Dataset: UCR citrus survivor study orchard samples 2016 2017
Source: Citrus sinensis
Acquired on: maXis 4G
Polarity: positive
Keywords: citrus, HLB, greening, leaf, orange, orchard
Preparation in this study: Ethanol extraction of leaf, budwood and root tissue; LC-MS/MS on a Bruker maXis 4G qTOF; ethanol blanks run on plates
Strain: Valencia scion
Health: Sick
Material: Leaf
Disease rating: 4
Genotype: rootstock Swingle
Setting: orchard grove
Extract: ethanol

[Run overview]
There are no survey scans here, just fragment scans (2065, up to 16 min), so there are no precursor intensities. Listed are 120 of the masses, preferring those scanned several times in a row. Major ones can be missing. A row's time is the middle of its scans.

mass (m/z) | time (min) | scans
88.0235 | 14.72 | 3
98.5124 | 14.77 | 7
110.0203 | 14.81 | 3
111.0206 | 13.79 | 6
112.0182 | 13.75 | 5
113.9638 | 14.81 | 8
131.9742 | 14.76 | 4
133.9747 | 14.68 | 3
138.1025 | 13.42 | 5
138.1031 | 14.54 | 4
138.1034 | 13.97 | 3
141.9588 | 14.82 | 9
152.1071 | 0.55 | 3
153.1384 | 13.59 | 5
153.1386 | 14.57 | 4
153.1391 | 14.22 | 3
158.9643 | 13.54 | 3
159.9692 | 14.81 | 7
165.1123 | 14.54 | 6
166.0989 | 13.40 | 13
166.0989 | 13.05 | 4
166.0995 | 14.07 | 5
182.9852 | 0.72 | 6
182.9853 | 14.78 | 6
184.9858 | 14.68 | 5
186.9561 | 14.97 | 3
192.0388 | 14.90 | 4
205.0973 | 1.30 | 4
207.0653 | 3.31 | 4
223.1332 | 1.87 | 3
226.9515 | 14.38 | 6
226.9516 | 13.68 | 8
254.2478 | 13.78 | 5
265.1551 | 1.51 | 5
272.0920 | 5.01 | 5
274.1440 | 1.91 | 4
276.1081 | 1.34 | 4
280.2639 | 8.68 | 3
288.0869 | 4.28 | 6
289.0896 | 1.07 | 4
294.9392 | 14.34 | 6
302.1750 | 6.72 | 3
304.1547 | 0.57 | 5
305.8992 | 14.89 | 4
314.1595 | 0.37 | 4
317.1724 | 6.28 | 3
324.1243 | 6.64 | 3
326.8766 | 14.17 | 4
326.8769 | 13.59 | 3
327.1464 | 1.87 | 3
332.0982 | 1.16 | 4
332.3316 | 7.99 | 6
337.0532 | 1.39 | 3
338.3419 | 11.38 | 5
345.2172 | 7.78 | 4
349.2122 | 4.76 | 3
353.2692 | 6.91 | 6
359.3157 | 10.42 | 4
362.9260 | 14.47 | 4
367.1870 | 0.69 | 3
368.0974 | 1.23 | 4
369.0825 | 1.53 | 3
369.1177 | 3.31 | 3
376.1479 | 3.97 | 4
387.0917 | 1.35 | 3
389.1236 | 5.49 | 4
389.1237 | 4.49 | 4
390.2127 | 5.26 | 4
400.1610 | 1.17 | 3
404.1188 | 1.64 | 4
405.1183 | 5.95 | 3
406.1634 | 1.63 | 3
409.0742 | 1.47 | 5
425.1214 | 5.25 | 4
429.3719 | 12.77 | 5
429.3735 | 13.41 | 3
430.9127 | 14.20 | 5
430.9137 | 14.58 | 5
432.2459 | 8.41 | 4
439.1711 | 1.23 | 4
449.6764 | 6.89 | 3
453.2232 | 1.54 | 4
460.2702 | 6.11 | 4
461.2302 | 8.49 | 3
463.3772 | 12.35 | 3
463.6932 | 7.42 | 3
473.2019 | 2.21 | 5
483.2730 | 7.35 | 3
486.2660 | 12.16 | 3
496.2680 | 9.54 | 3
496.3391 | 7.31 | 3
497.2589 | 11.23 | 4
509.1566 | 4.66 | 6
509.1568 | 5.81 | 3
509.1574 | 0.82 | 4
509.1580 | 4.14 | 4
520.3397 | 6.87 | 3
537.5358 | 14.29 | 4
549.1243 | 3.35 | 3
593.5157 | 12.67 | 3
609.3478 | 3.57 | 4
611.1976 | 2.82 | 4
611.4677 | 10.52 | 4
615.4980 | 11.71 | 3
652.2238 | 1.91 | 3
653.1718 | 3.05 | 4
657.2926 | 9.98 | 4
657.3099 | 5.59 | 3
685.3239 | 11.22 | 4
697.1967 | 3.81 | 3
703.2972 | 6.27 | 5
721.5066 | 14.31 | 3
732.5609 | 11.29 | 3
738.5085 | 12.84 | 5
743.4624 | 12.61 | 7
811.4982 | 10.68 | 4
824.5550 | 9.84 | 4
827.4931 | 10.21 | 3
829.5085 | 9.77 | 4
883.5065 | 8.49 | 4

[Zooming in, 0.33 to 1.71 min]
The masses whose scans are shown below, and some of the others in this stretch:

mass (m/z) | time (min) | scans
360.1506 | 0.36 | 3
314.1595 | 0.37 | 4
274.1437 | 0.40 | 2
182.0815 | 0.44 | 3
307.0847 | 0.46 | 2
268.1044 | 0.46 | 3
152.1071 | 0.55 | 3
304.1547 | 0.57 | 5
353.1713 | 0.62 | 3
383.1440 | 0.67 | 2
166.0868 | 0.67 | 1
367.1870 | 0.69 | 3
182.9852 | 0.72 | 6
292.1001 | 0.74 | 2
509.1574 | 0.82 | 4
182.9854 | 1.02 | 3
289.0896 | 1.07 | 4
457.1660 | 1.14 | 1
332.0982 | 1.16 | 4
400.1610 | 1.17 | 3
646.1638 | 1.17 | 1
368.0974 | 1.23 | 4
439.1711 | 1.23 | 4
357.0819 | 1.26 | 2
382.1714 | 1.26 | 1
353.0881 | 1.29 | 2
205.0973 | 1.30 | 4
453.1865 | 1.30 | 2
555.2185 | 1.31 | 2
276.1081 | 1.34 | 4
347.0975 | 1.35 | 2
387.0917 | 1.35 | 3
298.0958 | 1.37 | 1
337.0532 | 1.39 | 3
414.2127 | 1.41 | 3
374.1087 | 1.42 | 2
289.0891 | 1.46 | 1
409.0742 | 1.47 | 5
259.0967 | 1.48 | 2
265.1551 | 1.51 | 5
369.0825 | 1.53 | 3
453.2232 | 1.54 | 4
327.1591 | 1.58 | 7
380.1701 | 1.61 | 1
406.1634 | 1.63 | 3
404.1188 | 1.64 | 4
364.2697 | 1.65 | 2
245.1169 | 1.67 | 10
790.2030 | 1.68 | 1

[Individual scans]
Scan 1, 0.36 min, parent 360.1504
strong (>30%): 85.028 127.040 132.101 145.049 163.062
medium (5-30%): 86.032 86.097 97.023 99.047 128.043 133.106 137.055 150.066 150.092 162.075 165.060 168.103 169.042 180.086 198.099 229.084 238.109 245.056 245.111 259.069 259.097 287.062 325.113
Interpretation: Composition C12H26NO11+; not identified further.
Peak assignments: 85.028: C4H5O2+ | 127.040: C6H7O3+ | 145.049: C6H9O4+ | 150.092: C9H12NO+ | 162.075: C6H12NO4+ | 180.086: C6H14NO5+ | 287.062: C8H15O11+ (C4H11N lost) | 325.113: C12H21O10+ (H2O + NH3 lost)

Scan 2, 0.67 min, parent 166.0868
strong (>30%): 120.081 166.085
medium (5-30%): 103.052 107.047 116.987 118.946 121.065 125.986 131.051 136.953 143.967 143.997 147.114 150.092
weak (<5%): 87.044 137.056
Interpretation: Ion C9H12NO2+, likely [M+H]+ of C9H11NO2; structure open.
Peak assignments: 87.044: C4H7O2+ (C5H5N lost) | 120.081: C8H10N+ (CH2O2 lost) | 121.065: C8H9O+ (CH3NO lost) | 166.085: precursor
Ranked candidates for C9H11NO2 [M+H]+: Phenylalanine, NC(Cc1ccccc1)C(=O)O: 0.34 | 2,3,5,6-tetrahydro-1H-indole-2-carboxylic acid, O=C(O)C1CC2=CCCC=C2N1: 0.05 | something else: 0.61

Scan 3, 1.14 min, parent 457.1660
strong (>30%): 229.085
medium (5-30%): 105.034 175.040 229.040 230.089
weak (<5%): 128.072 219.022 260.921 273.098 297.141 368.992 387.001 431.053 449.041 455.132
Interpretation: Possibly a dimer of the ion at 229.085. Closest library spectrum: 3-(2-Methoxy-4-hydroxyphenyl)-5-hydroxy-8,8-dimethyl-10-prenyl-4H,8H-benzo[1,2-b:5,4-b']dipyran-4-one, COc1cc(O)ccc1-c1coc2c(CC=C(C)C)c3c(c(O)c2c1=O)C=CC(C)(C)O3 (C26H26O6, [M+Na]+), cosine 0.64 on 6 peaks; too weak to name it.

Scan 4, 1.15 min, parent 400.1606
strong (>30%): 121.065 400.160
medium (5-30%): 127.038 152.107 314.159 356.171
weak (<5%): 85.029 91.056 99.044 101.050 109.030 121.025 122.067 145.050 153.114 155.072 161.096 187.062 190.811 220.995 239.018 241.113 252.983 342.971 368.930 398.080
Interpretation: Ion C18H26NO9+, likely [M+H]+ of C18H25NO9; structure open. Class: Organooxygen compounds.
Peak assignments: 99.044: C5H7O2+ | 121.065: C8H9O+ | 127.038: C6H7O3+ | 145.050: C6H9O4+ | 152.107: C9H14NO+ | 239.018: C10H7O7+ | 314.159: C15H24NO6+ (C3H2O3 lost) | 356.171: C17H26NO7+ (CO2 lost) | 400.160: precursor
Ranked candidates for C18H25NO9 [M+H]+: CNCCc1ccc(OC2OC(COC(=O)CC(=O)O)C(O)C(O)C2O)cc1 (in silico): 0.22 | something else: 0.78

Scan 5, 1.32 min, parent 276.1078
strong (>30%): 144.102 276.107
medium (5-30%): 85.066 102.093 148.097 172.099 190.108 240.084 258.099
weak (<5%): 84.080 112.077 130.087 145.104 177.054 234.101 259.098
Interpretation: Composition C11H18NO7+; not identified further. Class: Carboxylic acids and derivatives.
Peak assignments: 130.087: C6H12NO2+ | 144.102: C7H14NO2+ | 148.097: C6H14NO3+ | 190.108: C8H16NO4+ (C3H2O3 lost) | 240.084: C11H14NO5+ (2 H2O lost) | 258.099: C11H16NO6+ (H2O lost) | 276.107: precursor

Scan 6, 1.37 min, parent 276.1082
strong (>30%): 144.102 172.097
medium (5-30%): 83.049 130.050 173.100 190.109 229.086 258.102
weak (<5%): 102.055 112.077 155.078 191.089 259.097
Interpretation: Ion C11H18NO7+, likely [M+H]+ of C11H17NO7; structure open. Class: Carboxylic acids and derivatives.
Peak assignments: 83.049: C5H7O+ | 130.050: C5H8NO3+ | 144.102: C7H14NO2+ | 172.097: C8H14NO3+ | 190.109: C8H16NO4+ (C3H2O3 lost)

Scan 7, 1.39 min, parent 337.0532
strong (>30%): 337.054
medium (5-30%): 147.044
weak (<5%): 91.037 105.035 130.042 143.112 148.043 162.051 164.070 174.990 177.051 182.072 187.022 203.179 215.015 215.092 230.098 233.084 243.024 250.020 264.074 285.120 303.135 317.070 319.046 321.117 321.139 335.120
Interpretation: Composition C13H14NaO9+; not identified further. This ion alone may not settle the call.

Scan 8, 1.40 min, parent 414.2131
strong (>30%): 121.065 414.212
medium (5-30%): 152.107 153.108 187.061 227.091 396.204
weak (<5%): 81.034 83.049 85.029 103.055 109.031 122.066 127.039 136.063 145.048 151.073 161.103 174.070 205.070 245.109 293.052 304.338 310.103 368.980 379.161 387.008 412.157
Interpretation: Precursor loses H2O to 396.204. Low-mass fragments fit 85.029 C4H5O2+.

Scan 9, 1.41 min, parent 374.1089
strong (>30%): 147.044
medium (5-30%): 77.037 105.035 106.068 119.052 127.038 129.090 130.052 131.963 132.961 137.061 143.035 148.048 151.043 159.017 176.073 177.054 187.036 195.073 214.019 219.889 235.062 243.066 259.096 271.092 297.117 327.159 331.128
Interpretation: [M+NH4]+ of C15H16O10; probably Coumaroyl + C6H9O8, O=C(C=Cc1ccc(O)cc1)OC(C(=O)O)C(O)C(O)C(O)C(=O)O or a near isomer. A better scan would help confirm this.
Peak assignments: 105.035: C7H5O+ | 127.038: C6H7O3+ | 129.090: C7H13O2+ | 147.044: C9H7O2+ | 177.054: C10H9O3+ | 214.019: C4H8NO9+ | 243.066: C14H11O4+
Ranked candidates for C15H16O10 [M+NH4]+: Coumaroyl + C6H9O8, O=C(C=Cc1ccc(O)cc1)OC(C(=O)O)C(O)C(O)C(O)C(=O)O: 0.41 | O=C(C=Cc1ccc(OC(=O)C(O)CO)cc1)OOC(=O)C(O)CO: 0.03 | something else: 0.56

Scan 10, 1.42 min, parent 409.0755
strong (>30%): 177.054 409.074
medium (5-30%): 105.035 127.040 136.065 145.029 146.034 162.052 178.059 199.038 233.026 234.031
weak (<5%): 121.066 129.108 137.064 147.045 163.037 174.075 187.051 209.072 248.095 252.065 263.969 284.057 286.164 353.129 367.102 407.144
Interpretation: [M+Na]+ of C16H18O11, probably O-Feruloylgalactaric acid, COc1cc(C=CC(=O)OC(C(=O)O)C(O)C(O)C(O)C(=O)O)ccc1O. Class: Organooxygen compounds. A better scan would help confirm this.
Peak assignments: 105.035: C7H5O+ | 127.040: C6H7O3+ | 145.029: C9H5O2+ | 147.045: C9H7O2+ coumaroyl acylium | 163.037: C7H8NaO3+ | 177.054: C10H9O3+ feruloyl acylium | 233.026: C6H10NaO8+ | 409.074: precursor
Ranked candidates for C16H18O11 [M+Na]+: O-Feruloylgalactaric acid, COc1cc(C=CC(=O)OC(C(=O)O)C(O)C(O)C(O)C(=O)O)ccc1O: 0.80 | something else: 0.20

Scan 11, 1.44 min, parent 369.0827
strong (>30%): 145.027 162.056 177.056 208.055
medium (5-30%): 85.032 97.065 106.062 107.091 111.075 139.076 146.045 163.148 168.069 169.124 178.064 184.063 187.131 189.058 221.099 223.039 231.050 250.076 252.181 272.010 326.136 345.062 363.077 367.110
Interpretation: Best ion formula, uncertain: C16H17O10+. This ion alone may not settle the call.

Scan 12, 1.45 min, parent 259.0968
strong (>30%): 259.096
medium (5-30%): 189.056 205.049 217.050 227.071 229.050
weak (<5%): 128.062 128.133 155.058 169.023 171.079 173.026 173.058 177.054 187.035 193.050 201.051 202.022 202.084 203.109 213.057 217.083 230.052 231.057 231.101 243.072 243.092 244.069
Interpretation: Ion C15H15O4+, likely [M+H]+ of C15H14O4; structure open.
Peak assignments: 171.079: C12H11O+ (C3H4O3 lost) | 173.058: C11H9O2+ (C4H6O2 lost) | 177.054: C10H9O3+ (C5H6O lost) | 189.056: C11H9O3+ (C4H6O lost) | 193.050: C10H9O4+ (C5H6 lost) | 205.049: C11H9O4+ (C4H6 lost) | 217.050: C12H9O4+ (C3H6 lost) | 227.071: C14H11O3+ (CH4O lost) | 229.050: C13H9O4+ (C2H6 lost) | 231.101: C14H15O3+ (CO lost) | 259.096: precursor
Ranked candidates for C15H14O4 [M+H]+: Xanthoxyletin, COc1c2c(cc3oc(=O)ccc13)OC(C)(C)C=C2: 0.24 | 5-Methoxyseselin, COc1cc2c(c3oc(=O)ccc13)C=CC(C)(C)O2: 0.07 | something else: 0.69

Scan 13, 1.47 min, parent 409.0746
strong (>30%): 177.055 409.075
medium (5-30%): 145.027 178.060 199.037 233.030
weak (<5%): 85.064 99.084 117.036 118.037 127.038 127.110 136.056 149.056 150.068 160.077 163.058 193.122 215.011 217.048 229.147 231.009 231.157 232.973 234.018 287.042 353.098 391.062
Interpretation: Tentatively O-Feruloylgalactaric acid, COc1cc(C=CC(=O)OC(C(=O)O)C(O)C(O)C(O)C(=O)O)ccc1O (C16H18O11, [M+Na]+).
Peak assignments: 177.055: C10H9O3+ | 193.122: C12H17O2+ | 199.037: C10H8NaO3+ | 233.030: C8H9O8+ | 391.062: C16H16NaO10+ (H2O lost) | 409.075: precursor
Ranked candidates for C16H18O11 [M+Na]+: O-Feruloylgalactaric acid, COc1cc(C=CC(=O)OC(C(=O)O)C(O)C(O)C(O)C(=O)O)ccc1O: 0.65 | something else: 0.35

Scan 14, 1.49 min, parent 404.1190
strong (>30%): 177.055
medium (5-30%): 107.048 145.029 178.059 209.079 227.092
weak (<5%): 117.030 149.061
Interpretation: [M+NH4]+ of C16H18O11, probably O-Feruloylgalactaric acid, COc1cc(C=CC(=O)OC(C(=O)O)C(O)C(O)C(O)C(=O)O)ccc1O.
Peak assignments: 107.048: C7H7O+ | 145.029: C9H5O2+ | 149.061: C9H9O2+ (*C=Cc1ccc(O)c(OC)c1) | 177.055: C10H9O3+ feruloyl acylium | 209.079: C11H13O4+ | 227.092: C11H15O5+
Ranked candidates for C16H18O11 [M+NH4]+: O-Feruloylgalactaric acid, COc1cc(C=CC(=O)OC(C(=O)O)C(O)C(O)C(O)C(=O)O)ccc1O: 0.79 | something else: 0.21

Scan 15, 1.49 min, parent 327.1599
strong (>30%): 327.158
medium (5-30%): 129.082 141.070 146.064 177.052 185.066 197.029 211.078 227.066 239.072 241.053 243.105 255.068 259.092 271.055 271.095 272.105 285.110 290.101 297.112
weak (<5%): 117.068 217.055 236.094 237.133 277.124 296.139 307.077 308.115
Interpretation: Ion C20H23O4+, likely [M+H]+ of C20H22O4; structure open.

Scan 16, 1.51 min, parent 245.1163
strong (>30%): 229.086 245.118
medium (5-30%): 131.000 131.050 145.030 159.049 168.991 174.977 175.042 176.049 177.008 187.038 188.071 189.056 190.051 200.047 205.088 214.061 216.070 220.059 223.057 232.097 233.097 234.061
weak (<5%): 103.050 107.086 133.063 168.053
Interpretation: Best ion formula, uncertain: C15H17O3+.

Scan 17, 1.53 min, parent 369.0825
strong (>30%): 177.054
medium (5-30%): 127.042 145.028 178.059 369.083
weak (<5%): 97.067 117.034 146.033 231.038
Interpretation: Best ion formula, uncertain: C16H17O10+. This ion alone may not settle the call.
Peak assignments: 145.028: C9H5O2+ | 177.054: C10H9O3+ | 369.083: precursor

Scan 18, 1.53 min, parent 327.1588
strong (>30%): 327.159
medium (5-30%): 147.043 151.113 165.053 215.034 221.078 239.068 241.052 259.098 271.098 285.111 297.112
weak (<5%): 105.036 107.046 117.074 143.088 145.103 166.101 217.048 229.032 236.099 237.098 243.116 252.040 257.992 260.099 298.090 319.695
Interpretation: Ion C20H23O4+, likely [M+H]+ of C20H22O4; structure open.
Peak assignments: 147.043: C9H7O2+ | 151.113: C10H15O+ | 165.053: C9H9O3+ | 215.034: C12H7O4+ | 217.048: C12H9O4+ | 239.068: C15H11O3+ (C5H12O lost) | 243.116: C19H15+ | 259.098: C15H15O4+ (C5H8 lost) | 271.098: C16H15O4+ (C4H8 lost) | 285.111: C17H17O4+ (C3H6 lost) | 297.112: C18H17O4+ (C2H6 lost) | 327.159: precursor
Ranked candidates for C20H22O4 [M+H]+: Dentatin, C=CC(C)(C)c1c2c(c(OC)c3ccc(=O)oc13)C=CC(C)(C)O2: 0.32 | C=CC(C)(C)c1c(OC)c2c(c3ccc(=O)oc13)OC(C)(C)C=C2: 0.05 | something else: 0.63

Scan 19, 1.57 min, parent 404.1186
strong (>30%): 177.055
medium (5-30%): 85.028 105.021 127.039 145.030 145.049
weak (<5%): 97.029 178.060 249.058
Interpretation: [M+NH4]+ of C16H18O11, probably O-Feruloylgalactaric acid, COc1cc(C=CC(=O)OC(C(=O)O)C(O)C(O)C(O)C(=O)O)ccc1O.
Peak assignments: 85.028: C4H5O2+ | 127.039: C6H7O3+ | 145.030: C9H5O2+ | 145.049: C6H9O4+ | 177.055: C10H9O3+ feruloyl acylium
Ranked candidates for C16H18O11 [M+NH4]+: O-Feruloylgalactaric acid, COc1cc(C=CC(=O)OC(C(=O)O)C(O)C(O)C(O)C(=O)O)ccc1O: 0.76 | something else: 0.24

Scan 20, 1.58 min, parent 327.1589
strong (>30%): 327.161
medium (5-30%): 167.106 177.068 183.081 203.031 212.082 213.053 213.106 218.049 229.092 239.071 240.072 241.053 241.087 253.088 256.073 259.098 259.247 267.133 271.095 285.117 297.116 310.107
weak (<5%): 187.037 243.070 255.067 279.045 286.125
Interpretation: Ion C20H23O4+, likely [M+H]+ of C20H22O4; structure open.

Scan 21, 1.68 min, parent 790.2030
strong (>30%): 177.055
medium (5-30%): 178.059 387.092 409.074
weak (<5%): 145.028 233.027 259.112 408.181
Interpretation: Elutes with scan 14, and the two masses fit one molecule, C16H18O11, as [M+NH4]+ there and [2M+NH4]+ here. [2M+NH4]+ of C16H18O11; probably O-Feruloylgalactaric acid, COc1cc(C=CC(=O)OC(C(=O)O)C(O)C(O)C(O)C(=O)O)ccc1O or a near isomer. This ion alone may not settle the call.
Peak assignments: 145.028: C9H5O2+ | 177.055: C10H9O3+ | 387.092: C16H19O11+ | 409.074: C18H17O11+

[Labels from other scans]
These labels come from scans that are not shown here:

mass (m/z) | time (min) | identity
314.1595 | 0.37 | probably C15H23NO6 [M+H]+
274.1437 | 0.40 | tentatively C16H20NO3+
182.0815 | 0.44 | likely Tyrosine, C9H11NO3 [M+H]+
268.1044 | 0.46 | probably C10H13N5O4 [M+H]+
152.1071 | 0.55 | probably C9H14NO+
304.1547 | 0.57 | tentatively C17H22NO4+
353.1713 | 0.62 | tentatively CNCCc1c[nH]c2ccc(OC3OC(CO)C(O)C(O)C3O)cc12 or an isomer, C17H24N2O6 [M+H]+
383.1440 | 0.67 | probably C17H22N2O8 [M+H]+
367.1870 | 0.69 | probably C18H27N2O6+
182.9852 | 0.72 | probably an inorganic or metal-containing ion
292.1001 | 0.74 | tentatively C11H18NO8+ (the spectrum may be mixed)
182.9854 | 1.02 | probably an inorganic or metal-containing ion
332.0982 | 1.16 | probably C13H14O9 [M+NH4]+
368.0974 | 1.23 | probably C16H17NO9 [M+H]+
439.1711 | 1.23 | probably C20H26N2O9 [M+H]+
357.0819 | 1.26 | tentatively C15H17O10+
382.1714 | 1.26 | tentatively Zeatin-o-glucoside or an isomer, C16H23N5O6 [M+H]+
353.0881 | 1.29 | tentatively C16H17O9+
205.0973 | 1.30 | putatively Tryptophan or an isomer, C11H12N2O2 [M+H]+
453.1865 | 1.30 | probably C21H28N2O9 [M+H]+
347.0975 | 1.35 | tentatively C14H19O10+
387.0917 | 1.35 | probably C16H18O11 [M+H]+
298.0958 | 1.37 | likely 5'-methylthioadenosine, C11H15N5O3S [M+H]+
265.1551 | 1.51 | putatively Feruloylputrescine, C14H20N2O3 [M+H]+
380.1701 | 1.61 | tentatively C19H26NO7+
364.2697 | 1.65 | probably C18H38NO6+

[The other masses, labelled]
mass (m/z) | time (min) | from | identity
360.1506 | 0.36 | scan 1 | C12H26NO11+
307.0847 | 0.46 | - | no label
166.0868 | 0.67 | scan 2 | probably C9H11NO2 [M+H]+
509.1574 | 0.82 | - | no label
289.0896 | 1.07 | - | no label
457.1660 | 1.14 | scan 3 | no label
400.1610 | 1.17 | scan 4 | probably C18H25NO9 [M+H]+
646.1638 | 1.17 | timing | probably [2M+NH4]+ of the molecule that gives 332.0982 (C13H14O9)
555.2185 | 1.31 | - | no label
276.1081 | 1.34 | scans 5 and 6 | probably C11H17NO7 [M+H]+
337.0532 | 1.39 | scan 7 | probably C13H14NaO9+
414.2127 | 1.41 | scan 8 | no label
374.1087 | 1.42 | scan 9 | likely Coumaroyl + C6H9O8 or an isomer, C15H16O10 [M+NH4]+
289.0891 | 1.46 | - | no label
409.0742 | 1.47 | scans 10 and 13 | likely O-Feruloylgalactaric acid, C16H18O11 [M+Na]+
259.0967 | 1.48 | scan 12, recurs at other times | probably C15H14O4 [M+H]+ (perhaps background, or a peak's tail)
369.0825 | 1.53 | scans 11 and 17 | tentatively C16H17O10+
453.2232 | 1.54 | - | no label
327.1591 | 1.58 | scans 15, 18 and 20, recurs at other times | probably C20H22O4 [M+H]+ (perhaps background, or a peak's tail)
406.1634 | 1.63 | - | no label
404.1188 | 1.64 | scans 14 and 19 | likely O-Feruloylgalactaric acid, C16H18O11 [M+NH4]+
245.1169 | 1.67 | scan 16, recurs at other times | tentatively C15H17O3+ (perhaps background, or a peak's tail)
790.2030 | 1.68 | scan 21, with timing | probably [2M+NH4]+ of the molecule that gives 404.1188 (likely O-Feruloylgalactaric acid)

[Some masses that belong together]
- At 1.16 min, 2 masses probably come from one molecule, C13H14O9: 332.0982 [M+NH4]+ and 646.1638 [2M+NH4]+.
- At 1.64 min, 2 masses probably come from one molecule, likely O-Feruloylgalactaric acid (C16H18O11): 404.1188 [M+NH4]+ and 790.2030 [2M+NH4]+.